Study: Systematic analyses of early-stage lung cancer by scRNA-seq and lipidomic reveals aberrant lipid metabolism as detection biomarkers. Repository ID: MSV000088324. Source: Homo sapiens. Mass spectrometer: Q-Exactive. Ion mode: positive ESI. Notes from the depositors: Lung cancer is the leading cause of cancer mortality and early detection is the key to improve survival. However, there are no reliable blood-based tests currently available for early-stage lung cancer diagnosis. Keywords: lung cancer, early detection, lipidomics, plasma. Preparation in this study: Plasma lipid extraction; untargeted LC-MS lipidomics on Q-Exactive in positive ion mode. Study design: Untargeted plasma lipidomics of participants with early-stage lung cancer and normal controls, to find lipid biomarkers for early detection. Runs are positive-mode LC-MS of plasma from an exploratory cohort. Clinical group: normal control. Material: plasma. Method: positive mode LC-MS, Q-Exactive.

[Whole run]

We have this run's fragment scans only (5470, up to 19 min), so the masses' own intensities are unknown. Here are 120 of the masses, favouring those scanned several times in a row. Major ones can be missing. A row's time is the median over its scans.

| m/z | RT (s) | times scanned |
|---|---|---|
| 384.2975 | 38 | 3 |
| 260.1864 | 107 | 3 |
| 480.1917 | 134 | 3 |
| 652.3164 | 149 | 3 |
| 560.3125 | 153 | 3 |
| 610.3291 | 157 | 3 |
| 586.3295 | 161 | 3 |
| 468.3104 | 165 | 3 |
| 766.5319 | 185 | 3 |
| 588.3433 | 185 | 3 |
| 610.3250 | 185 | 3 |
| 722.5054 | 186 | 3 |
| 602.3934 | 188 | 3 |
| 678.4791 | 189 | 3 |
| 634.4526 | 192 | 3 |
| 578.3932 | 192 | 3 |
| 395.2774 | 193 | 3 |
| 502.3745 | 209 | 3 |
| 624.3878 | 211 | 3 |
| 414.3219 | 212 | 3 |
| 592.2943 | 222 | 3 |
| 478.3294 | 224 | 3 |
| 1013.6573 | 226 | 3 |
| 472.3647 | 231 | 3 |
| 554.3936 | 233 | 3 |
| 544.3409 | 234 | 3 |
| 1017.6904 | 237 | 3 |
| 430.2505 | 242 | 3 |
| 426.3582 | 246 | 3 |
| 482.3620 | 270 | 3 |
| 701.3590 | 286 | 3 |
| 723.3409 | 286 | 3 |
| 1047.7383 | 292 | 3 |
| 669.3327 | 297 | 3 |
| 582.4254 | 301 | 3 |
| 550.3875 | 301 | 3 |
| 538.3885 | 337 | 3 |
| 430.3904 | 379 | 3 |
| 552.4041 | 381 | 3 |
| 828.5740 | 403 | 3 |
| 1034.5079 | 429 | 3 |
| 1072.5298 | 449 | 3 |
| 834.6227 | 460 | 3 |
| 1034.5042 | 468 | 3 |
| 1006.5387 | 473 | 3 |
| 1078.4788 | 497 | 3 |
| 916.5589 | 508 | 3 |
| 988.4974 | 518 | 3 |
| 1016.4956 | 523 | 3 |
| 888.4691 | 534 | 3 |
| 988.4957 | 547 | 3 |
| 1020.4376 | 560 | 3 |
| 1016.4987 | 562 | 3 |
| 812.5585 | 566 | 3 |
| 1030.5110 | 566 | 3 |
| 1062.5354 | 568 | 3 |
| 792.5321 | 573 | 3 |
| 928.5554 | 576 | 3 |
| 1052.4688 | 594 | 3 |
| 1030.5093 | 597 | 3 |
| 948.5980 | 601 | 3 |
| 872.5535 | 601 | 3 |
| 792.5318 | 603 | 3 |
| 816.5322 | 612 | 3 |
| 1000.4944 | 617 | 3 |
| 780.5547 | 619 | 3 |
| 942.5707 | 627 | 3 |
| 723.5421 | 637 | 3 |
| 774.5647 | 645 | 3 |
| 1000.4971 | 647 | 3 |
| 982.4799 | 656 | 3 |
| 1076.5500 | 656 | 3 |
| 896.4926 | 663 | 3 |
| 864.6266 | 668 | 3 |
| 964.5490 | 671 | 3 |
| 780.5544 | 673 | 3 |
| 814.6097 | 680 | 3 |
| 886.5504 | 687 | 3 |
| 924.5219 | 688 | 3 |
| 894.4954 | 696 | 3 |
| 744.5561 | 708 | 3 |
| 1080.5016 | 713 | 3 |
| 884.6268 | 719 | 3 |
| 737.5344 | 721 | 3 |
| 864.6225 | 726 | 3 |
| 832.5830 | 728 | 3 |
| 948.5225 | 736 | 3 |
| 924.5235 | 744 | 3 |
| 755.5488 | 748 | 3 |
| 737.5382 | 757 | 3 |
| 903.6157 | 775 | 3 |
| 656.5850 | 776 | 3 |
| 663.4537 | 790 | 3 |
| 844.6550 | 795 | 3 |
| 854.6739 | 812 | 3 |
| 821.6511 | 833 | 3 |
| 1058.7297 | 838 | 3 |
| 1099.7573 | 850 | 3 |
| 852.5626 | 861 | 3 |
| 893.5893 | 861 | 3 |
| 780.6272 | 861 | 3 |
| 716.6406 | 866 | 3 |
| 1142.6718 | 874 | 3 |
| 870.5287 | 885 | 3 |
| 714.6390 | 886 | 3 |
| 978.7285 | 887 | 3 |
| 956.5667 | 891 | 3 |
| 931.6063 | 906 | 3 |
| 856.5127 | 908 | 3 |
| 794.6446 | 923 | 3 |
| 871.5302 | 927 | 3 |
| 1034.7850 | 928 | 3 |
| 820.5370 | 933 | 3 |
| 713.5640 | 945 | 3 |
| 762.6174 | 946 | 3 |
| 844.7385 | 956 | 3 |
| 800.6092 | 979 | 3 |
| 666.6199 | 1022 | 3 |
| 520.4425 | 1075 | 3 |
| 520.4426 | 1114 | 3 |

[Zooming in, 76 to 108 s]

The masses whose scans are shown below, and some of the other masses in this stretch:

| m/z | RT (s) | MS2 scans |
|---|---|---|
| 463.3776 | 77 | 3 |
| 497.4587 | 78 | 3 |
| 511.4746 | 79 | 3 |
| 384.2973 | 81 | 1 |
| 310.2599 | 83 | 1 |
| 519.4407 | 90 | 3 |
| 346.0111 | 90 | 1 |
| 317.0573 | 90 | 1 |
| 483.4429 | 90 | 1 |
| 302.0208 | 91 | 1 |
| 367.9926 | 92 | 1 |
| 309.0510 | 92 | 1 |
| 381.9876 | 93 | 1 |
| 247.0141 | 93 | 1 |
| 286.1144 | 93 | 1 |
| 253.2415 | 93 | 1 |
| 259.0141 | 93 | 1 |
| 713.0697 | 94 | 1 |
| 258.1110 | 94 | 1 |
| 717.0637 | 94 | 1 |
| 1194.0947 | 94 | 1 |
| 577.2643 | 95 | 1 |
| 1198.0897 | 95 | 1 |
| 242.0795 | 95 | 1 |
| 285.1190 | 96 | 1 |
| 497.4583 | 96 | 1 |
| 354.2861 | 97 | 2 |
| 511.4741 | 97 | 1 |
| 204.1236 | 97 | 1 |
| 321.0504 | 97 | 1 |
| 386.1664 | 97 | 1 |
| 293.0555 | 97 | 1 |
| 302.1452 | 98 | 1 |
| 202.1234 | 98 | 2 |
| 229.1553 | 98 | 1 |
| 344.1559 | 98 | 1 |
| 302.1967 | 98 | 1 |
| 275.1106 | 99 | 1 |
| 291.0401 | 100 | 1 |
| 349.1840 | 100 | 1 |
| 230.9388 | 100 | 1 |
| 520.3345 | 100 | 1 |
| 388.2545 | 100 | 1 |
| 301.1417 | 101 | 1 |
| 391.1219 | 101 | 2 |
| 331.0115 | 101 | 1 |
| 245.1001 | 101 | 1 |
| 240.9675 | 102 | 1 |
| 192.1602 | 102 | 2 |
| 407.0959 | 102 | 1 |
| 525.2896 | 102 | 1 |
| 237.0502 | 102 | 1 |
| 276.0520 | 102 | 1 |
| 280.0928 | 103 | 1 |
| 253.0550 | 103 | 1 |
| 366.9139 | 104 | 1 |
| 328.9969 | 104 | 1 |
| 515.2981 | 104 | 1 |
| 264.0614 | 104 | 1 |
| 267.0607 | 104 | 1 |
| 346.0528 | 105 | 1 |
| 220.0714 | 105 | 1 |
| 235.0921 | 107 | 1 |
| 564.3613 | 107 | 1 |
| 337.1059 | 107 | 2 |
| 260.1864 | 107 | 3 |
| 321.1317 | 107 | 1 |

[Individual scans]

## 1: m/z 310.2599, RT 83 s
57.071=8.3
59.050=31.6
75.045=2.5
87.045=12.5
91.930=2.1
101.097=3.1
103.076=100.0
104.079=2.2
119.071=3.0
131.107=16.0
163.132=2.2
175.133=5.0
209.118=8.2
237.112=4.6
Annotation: Assigned product ions: 131.107 C7H15O2+, 103.076 C5H11O2+, 87.045 C4H7O2+, 59.050 C3H7O+. Likely formula C15H32O5 ([M+NH4]+, ion C15H36NO5+). (p = 0.97). Class: Organooxygen compounds.
Possible structures for C15H32O5 [M+NH4]+ (probability):
CCCCOCCOCCOCOCCOCCCC (in silico) (0.19)
not listed (0.81)

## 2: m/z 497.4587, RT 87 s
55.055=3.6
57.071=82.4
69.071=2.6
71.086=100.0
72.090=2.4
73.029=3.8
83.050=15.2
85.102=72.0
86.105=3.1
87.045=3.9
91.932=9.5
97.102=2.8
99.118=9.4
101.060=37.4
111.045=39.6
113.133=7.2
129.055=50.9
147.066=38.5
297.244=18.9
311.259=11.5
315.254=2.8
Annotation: Peaks explained: 71.086 C5H11+, 57.071 C4H9+. Composition C31H61O4+; not identified further. (p = 0.99) Class: Fatty Acyls.

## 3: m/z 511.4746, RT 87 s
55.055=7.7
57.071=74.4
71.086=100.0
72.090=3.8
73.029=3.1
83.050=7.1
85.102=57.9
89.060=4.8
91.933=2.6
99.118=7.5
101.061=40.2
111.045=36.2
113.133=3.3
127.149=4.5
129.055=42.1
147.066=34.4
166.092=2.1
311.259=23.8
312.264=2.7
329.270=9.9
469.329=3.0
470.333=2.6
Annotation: Assigned product ions: 85.102 C6H13+, 71.086 C5H11+, 57.071 C4H9+. Composition C32H63O4+; not identified further. (p = 0.99) Class: Fatty Acyls.

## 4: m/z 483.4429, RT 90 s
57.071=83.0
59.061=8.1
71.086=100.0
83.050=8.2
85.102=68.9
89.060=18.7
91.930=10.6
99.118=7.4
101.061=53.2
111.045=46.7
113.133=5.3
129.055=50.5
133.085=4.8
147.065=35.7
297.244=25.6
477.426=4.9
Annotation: Fragment formulas: 101.061 C5H9O2+, 85.102 C6H13+, 71.086 C5H11+, 57.071 C4H9+. Likely formula C30H58O4 ([M+H]+, ion C30H59O4+). (p = 0.98). Class: Fatty Acyls.
Possible structures for C30H58O4 [M+H]+ (probability):
bis(10-methylundecyl) hexanedioate, CC(C)CCCCCCCCCOC(=O)CCCCC(=O)OCCCCCCCCCC(C)C (0.24)
didodecyl hexanedioate, CCCCCCCCCCCCOC(=O)CCCCC(=O)OCCCCCCCCCCCC (0.09)
bis(2-ethyldecyl) hexanedioate, CCCCCCCCC(CC)COC(=O)CCCCC(=O)OCC(CC)CCCCCCCC (0.05)
bis(2-butyloctyl) hexanedioate, CCCCCCC(CCCC)COC(=O)CCCCC(=O)OCC(CCCC)CCCCCC (0.04)
not listed (0.58)

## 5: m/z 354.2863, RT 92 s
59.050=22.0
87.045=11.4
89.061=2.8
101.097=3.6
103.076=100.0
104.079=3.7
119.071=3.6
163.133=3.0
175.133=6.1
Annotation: Fragment formulas: 175.133 C9H19O3+, 103.076 C5H11O2+, 87.045 C4H7O2+, 59.050 C3H7O+. Likely formula C17H36O6 ([M+NH4]+, ion C17H40NO6+). (p = 0.95). Class: Organooxygen compounds.
Possible structures for C17H36O6 [M+NH4]+ (probability):
CCCCOCCOCCOCOCCOCCOCCCC (0.42)
not listed (0.58)

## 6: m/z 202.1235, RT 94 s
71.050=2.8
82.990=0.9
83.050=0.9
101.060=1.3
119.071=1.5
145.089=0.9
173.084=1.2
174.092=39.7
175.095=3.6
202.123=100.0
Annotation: Peaks explained: 174.092 C11H12NO+, 71.050 C4H7O+. Composition C13H16NO+; not identified further. (p = 1.00)

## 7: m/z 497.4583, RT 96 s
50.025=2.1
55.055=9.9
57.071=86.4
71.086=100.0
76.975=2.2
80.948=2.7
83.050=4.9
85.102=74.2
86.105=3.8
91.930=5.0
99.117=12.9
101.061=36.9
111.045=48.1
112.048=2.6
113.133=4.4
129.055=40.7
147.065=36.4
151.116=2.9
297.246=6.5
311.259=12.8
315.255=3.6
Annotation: Assigned ions: 85.102 C6H13+, 71.086 C5H11+, 57.071 C4H9+. Composition C31H61O4+; not identified further. (p = 0.99) Class: Fatty Acyls.

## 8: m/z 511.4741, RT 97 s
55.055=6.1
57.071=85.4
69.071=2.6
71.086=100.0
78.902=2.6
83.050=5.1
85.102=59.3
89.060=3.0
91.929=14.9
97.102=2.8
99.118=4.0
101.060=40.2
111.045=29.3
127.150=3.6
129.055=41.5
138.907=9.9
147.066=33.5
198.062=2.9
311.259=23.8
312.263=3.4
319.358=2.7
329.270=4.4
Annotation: Peaks explained: 85.102 C6H13+, 71.086 C5H11+, 57.071 C4H9+. Composition C32H63O4+; not identified further. (p = 0.98) Class: Fatty Acyls.

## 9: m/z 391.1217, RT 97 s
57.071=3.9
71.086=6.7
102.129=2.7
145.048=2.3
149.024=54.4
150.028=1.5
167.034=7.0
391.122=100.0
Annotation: Likely formula C14H24O11 ([M+Na]+, ion C14H24NaO11+). Another ion of the same compound would help confirm this. (p = 0.92)

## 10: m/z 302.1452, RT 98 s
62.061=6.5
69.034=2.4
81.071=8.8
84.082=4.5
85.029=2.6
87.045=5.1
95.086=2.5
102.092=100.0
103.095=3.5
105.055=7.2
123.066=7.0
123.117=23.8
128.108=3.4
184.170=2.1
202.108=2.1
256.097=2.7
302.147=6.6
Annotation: Composition C10H24NO9+; not identified further. This scan alone may not settle the call. (p = 0.96)

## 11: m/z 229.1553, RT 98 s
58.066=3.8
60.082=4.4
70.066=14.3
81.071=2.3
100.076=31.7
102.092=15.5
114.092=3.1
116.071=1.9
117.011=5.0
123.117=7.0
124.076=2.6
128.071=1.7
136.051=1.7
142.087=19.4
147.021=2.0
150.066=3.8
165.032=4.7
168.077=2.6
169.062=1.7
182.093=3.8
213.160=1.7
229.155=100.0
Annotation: Peaks explained: 142.087 C7H12NO2+, 100.076 C5H10NO+. Tentative composition C11H21N2O3+. (p = 0.70)

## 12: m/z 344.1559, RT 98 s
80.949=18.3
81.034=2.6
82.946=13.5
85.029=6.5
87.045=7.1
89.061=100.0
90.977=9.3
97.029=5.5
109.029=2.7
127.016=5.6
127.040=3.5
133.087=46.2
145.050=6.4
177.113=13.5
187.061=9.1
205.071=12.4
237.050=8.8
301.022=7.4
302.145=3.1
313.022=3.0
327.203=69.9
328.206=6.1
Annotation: Likely formula C12H22O10 ([M+NH4]+, ion C12H26NO10+). This scan alone may not settle the call. (p = 0.92)

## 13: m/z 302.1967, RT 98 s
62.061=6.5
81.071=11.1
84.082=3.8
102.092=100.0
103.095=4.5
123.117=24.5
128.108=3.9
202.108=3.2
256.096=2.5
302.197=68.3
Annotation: Peaks explained: 123.117 C9H15+, 102.092 C5H12NO+, 81.071 C6H9+, 62.061 C2H8NO+. [M+H]+ of C15H27NO5; best candidate, uncertain: CC1(C)CC(OC(=O)CCC(=O)O)CC(C)(C)N1CCO. (p = 0.64).
Possible structures for C15H27NO5 [M+H]+ (probability):
CC1(C)CC(OC(=O)CCC(=O)O)CC(C)(C)N1CCO (0.64)
CC1(C)CC(O)CC(C)(C)N1CCOC(=O)CCC(=O)O (0.05)
CCON1C(C)(C)CC(OC(=O)CCC(=O)O)CC1(C)C (0.04)
CC(O)N1C(C)(C)CC(OC(=O)CCC(=O)O)CC1(C)C (0.03)
not listed (0.24)

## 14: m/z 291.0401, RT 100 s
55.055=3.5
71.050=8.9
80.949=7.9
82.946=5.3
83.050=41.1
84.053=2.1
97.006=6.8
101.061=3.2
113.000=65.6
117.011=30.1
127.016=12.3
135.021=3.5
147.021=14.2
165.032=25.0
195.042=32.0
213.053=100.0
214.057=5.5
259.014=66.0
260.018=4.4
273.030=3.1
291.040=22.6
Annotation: Neutral losses: CH4O to 259.014. Formula candidates: C7H17O8P2+ 0.69. Top candidate: [M+H]+ of C7H16O8P2. Assuming C7H17O8P2+: peaks explained: 259.014 C6H13O7P2+, 195.042 C6H12O5P+, 113.000 CH6O4P+, 83.050 C5H7O+. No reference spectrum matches.

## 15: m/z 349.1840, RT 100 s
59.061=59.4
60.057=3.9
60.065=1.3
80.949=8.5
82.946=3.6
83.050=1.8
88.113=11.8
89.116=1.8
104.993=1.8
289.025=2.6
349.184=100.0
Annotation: Tentative composition C14H30NaO8+. Another ion of the same compound would help confirm this.

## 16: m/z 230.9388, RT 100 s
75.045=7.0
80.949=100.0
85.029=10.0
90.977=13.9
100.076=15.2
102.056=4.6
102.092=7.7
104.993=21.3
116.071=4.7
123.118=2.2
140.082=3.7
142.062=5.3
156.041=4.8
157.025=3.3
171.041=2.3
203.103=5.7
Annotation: No confident formula. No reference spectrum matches.

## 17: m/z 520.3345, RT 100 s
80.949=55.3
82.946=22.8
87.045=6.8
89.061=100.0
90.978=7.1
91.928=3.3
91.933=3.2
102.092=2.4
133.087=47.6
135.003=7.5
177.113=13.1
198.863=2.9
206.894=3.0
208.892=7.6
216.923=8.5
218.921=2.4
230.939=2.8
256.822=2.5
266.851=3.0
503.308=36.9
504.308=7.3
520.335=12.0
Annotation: Neutral losses: NH3 to 503.308. Peaks explained: 504.308 C21H46NO12+, 503.308 C22H47O12+, 177.113 C8H17O4+, 133.087 C6H13O3+, 89.061 C4H9O2+, 87.045 C4H7O2+. [M+NH4]+ of C22H46O12, probably undecaethylene glycol, OCCOCCOCCOCCOCCOCCOCCOCCOCCOCCOCCO. (p = 0.85). Class: Organooxygen compounds.
Possible structures for C22H46O12 [M+NH4]+ (probability):
undecaethylene glycol, OCCOCCOCCOCCOCCOCCOCCOCCOCCOCCOCCO (0.85)
not listed (0.15)

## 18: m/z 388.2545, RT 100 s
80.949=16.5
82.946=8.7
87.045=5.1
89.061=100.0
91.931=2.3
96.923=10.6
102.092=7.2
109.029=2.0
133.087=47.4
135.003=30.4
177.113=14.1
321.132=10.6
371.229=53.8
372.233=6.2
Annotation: Neutral losses: NH3 to 371.229. Fragments: 371.229 C16H35O9+, 89.061 C4H9O2+. [M+NH4]+ of C16H34O9, probably Octaethylene glycol, OCCOCCOCCOCCOCCOCCOCCOCCO. (p = 0.87). Class: Organooxygen compounds.
Possible structures for C16H34O9 [M+NH4]+ (probability):
Octaethylene glycol, OCCOCCOCCOCCOCCOCCOCCOCCO (0.87)
not listed (0.13)

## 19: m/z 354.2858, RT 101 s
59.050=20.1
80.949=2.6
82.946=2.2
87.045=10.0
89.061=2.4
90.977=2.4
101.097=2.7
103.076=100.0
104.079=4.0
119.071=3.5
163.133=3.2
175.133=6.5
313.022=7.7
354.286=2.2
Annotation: Assigned product ions: 175.133 C9H19O3+, 103.076 C5H11O2+, 87.045 C4H7O2+, 59.050 C3H7O+. Likely formula C17H36O6 ([M+NH4]+, ion C17H40NO6+). (p = 0.94). Class: Organooxygen compounds.
Possible structures for C17H36O6 [M+NH4]+ (probability):
CCCCOCCOCCOCOCCOCCOCCCC (0.42)
not listed (0.58)

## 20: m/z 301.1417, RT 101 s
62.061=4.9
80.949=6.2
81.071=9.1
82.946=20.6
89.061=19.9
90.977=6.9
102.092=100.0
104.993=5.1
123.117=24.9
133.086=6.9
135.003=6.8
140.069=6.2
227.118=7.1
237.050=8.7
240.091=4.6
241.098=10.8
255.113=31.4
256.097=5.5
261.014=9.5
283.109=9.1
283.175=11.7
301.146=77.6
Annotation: Fragments with one fitting formula: 123.117 C9H15+, 89.061 C4H9O2+, 81.071 C6H9+. Commonly read as 89.061 (polyethylene glycol unit), though other structures fit. No confident formula. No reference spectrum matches.

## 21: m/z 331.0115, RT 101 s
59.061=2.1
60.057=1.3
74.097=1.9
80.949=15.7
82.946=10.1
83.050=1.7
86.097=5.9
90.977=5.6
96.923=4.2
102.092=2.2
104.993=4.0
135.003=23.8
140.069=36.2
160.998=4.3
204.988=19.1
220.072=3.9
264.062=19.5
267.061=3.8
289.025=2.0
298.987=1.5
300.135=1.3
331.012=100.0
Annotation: Fragments with one fitting formula: 86.097 C5H12N+, 74.097 C4H12N+, 59.061 C2H7N2+. Commonly read as 86.097 (leucine or isoleucine immonium), though other structures fit. No confident formula. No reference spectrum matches.

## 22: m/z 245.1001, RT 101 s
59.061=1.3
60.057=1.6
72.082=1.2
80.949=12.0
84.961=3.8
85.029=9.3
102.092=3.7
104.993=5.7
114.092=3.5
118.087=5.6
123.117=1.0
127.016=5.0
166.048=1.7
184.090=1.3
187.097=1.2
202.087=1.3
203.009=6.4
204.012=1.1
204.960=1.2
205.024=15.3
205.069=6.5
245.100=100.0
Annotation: Fragments with one fitting formula: 72.082 C4H10N+, 59.061 C2H7N2+. No confident formula. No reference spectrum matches.

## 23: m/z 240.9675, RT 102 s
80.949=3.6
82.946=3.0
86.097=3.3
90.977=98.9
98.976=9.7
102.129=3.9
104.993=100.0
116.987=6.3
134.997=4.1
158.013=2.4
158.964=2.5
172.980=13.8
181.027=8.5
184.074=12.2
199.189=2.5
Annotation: Reads as salt cluster ion (C4H5O6Na4+). (p = 0.97)

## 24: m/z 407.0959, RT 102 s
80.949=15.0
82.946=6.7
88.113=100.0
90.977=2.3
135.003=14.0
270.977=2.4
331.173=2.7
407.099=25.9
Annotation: Elutes with scan 9, and the two masses fit one molecule, C14H24O11, as [M+Na]+ there and [M+K]+ here. So this ion is probably C14H24KO11+.

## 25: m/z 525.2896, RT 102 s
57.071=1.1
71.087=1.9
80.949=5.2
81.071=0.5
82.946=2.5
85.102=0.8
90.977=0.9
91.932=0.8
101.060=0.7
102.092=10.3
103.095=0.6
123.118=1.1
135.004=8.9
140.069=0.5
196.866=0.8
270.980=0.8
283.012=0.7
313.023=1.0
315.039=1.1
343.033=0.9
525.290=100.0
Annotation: Appears at about the same time as scan 17, and the two masses fit one molecule, C22H46O12, as [M+NH4]+ there and [M+Na]+ here. The ion is then C22H46NaO12+.

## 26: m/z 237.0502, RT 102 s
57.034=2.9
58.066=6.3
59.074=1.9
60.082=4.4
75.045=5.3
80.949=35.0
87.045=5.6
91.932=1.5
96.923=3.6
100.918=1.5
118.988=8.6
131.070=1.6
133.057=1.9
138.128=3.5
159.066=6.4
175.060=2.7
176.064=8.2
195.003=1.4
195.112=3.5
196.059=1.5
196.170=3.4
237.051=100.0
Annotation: Composition C6H15NaO6P+; not identified further. Another ion of the same compound would help confirm this.

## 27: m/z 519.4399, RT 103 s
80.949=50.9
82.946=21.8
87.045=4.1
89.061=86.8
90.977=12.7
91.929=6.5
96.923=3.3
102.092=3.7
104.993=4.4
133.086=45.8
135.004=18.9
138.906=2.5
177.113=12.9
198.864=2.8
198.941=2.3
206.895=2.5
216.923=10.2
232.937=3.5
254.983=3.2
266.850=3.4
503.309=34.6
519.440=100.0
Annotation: Tentative composition C31H60NaO4+. Another ion of the same compound would help confirm this.

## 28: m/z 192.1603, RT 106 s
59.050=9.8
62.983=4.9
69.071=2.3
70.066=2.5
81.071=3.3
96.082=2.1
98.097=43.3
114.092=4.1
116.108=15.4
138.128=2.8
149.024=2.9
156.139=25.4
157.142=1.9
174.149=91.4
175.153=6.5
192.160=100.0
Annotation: Assigned product ions: 174.149 C9H20NO2+, 156.139 C9H18NO+, 98.097 C6H12N+. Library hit: Triisopropanolamine; C9H21NO3; [M+H]+; CC(O)CN(CC(C)O)CC(C)O.

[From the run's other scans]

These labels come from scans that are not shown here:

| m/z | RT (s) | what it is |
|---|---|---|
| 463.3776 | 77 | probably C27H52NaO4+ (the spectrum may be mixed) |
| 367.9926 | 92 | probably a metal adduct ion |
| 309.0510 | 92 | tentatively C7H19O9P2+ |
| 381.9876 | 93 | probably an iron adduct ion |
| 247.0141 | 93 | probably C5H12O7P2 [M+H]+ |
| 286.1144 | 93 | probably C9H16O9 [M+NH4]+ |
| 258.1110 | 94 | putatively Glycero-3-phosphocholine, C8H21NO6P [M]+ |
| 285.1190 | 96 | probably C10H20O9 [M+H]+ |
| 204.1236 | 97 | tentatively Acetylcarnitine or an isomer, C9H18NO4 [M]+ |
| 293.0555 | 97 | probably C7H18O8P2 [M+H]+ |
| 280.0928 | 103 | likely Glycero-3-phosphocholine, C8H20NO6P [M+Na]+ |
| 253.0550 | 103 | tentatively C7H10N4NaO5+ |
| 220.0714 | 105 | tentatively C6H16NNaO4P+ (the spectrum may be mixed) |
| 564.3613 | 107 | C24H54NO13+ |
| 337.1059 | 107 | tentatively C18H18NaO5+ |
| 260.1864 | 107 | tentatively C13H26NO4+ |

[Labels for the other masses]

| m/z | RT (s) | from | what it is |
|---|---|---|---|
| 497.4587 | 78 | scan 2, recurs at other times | C31H61O4+ (perhaps background, or a peak's tail) |
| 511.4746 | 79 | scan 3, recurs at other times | C32H63O4+ (perhaps background, or a peak's tail) |
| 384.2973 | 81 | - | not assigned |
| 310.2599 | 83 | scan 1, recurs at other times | probably C15H32O5 [M+NH4]+ (perhaps background, or a peak's tail) |
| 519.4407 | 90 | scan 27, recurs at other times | tentatively C31H60NaO4+ (perhaps background, or a peak's tail) |
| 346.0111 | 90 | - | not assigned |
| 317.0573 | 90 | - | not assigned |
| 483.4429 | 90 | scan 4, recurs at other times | probably C30H58O4 [M+H]+ (perhaps background, or a peak's tail) |
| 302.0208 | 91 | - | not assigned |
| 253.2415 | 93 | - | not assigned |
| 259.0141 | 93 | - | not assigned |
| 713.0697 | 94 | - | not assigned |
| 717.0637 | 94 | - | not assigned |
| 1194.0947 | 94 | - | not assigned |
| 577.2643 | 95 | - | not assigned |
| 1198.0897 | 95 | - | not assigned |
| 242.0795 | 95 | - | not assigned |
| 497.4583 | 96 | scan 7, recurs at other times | C31H61O4+ (perhaps background, or a peak's tail) |
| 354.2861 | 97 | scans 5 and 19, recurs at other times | probably C17H36O6 [M+NH4]+ (perhaps background, or a peak's tail) |
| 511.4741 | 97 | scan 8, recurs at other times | C32H63O4+ (perhaps background, or a peak's tail) |
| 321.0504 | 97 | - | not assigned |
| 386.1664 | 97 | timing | probably [M+NH4]+ of the molecule that gives 391.1219 (C14H24O11) |
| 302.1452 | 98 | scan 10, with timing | probably [M+NH4]+ of the molecule that gives 285.1190 (C10H20O9) |
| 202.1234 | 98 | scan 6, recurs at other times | C13H16NO+ (perhaps background, or a peak's tail) |
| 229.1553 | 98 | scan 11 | tentatively C11H21N2O3+ |
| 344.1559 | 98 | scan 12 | probably C12H22O10 [M+NH4]+ |
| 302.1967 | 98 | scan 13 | tentatively CC1(C)CC(OC(=O)CCC(=O)O)CC(C)(C)N1CCO, C15H27NO5 [M+H]+, usually a lab contaminant |
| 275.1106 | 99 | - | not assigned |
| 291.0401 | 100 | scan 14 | not assigned |
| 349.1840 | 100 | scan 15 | tentatively C14H30NaO8+ |
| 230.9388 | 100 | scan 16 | not assigned |
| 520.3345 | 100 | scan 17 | likely undecaethylene glycol, C22H46O12 [M+NH4]+, usually a lab contaminant |
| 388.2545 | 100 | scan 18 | likely Octaethylene glycol, C16H34O9 [M+NH4]+, usually a lab contaminant |
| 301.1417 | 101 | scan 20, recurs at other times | not assigned (perhaps background, or a peak's tail) |
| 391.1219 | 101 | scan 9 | probably C14H24O11 [M+Na]+ |
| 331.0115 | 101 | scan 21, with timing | probably [M+K]+ of the molecule that gives 293.0555 (C7H18O8P2) |
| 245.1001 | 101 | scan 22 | not assigned |
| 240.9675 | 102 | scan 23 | probably a salt cluster ion |
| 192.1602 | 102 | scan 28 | putatively Triisopropanolamine, C9H21NO3 [M+H]+, usually a lab contaminant |
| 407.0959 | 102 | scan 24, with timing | probably [M+K]+ of the molecule that gives 391.1219 (C14H24O11) |
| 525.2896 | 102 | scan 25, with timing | probably [M+Na]+ of the molecule that gives 520.3345 (likely undecaethylene glycol), usually a lab contaminant |
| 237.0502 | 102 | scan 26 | probably C6H15NaO6P+ |
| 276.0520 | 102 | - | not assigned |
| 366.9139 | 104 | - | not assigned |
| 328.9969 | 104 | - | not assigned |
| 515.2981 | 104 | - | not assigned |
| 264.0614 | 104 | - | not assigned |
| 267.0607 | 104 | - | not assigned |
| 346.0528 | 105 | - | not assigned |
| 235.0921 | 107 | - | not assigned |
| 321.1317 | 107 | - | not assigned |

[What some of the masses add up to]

- At 96 s, 2 masses probably come from one molecule, C10H20O9: 285.1190 [M+H]+ and 302.1452 [M+NH4]+.
- At 97 s, 2 masses probably come from one molecule, C7H18O8P2: 293.0555 [M+H]+ and 331.0115 [M+K]+.
- At 100 s, 2 masses probably come from one molecule, likely undecaethylene glycol (C22H46O12), usually a lab contaminant: 520.3345 [M+NH4]+ and 525.2896 [M+Na]+.
- At 101 s, 3 masses probably come from one molecule, C14H24O11: 391.1219 [M+Na]+, 386.1664 [M+NH4]+ and 407.0959 [M+K]+.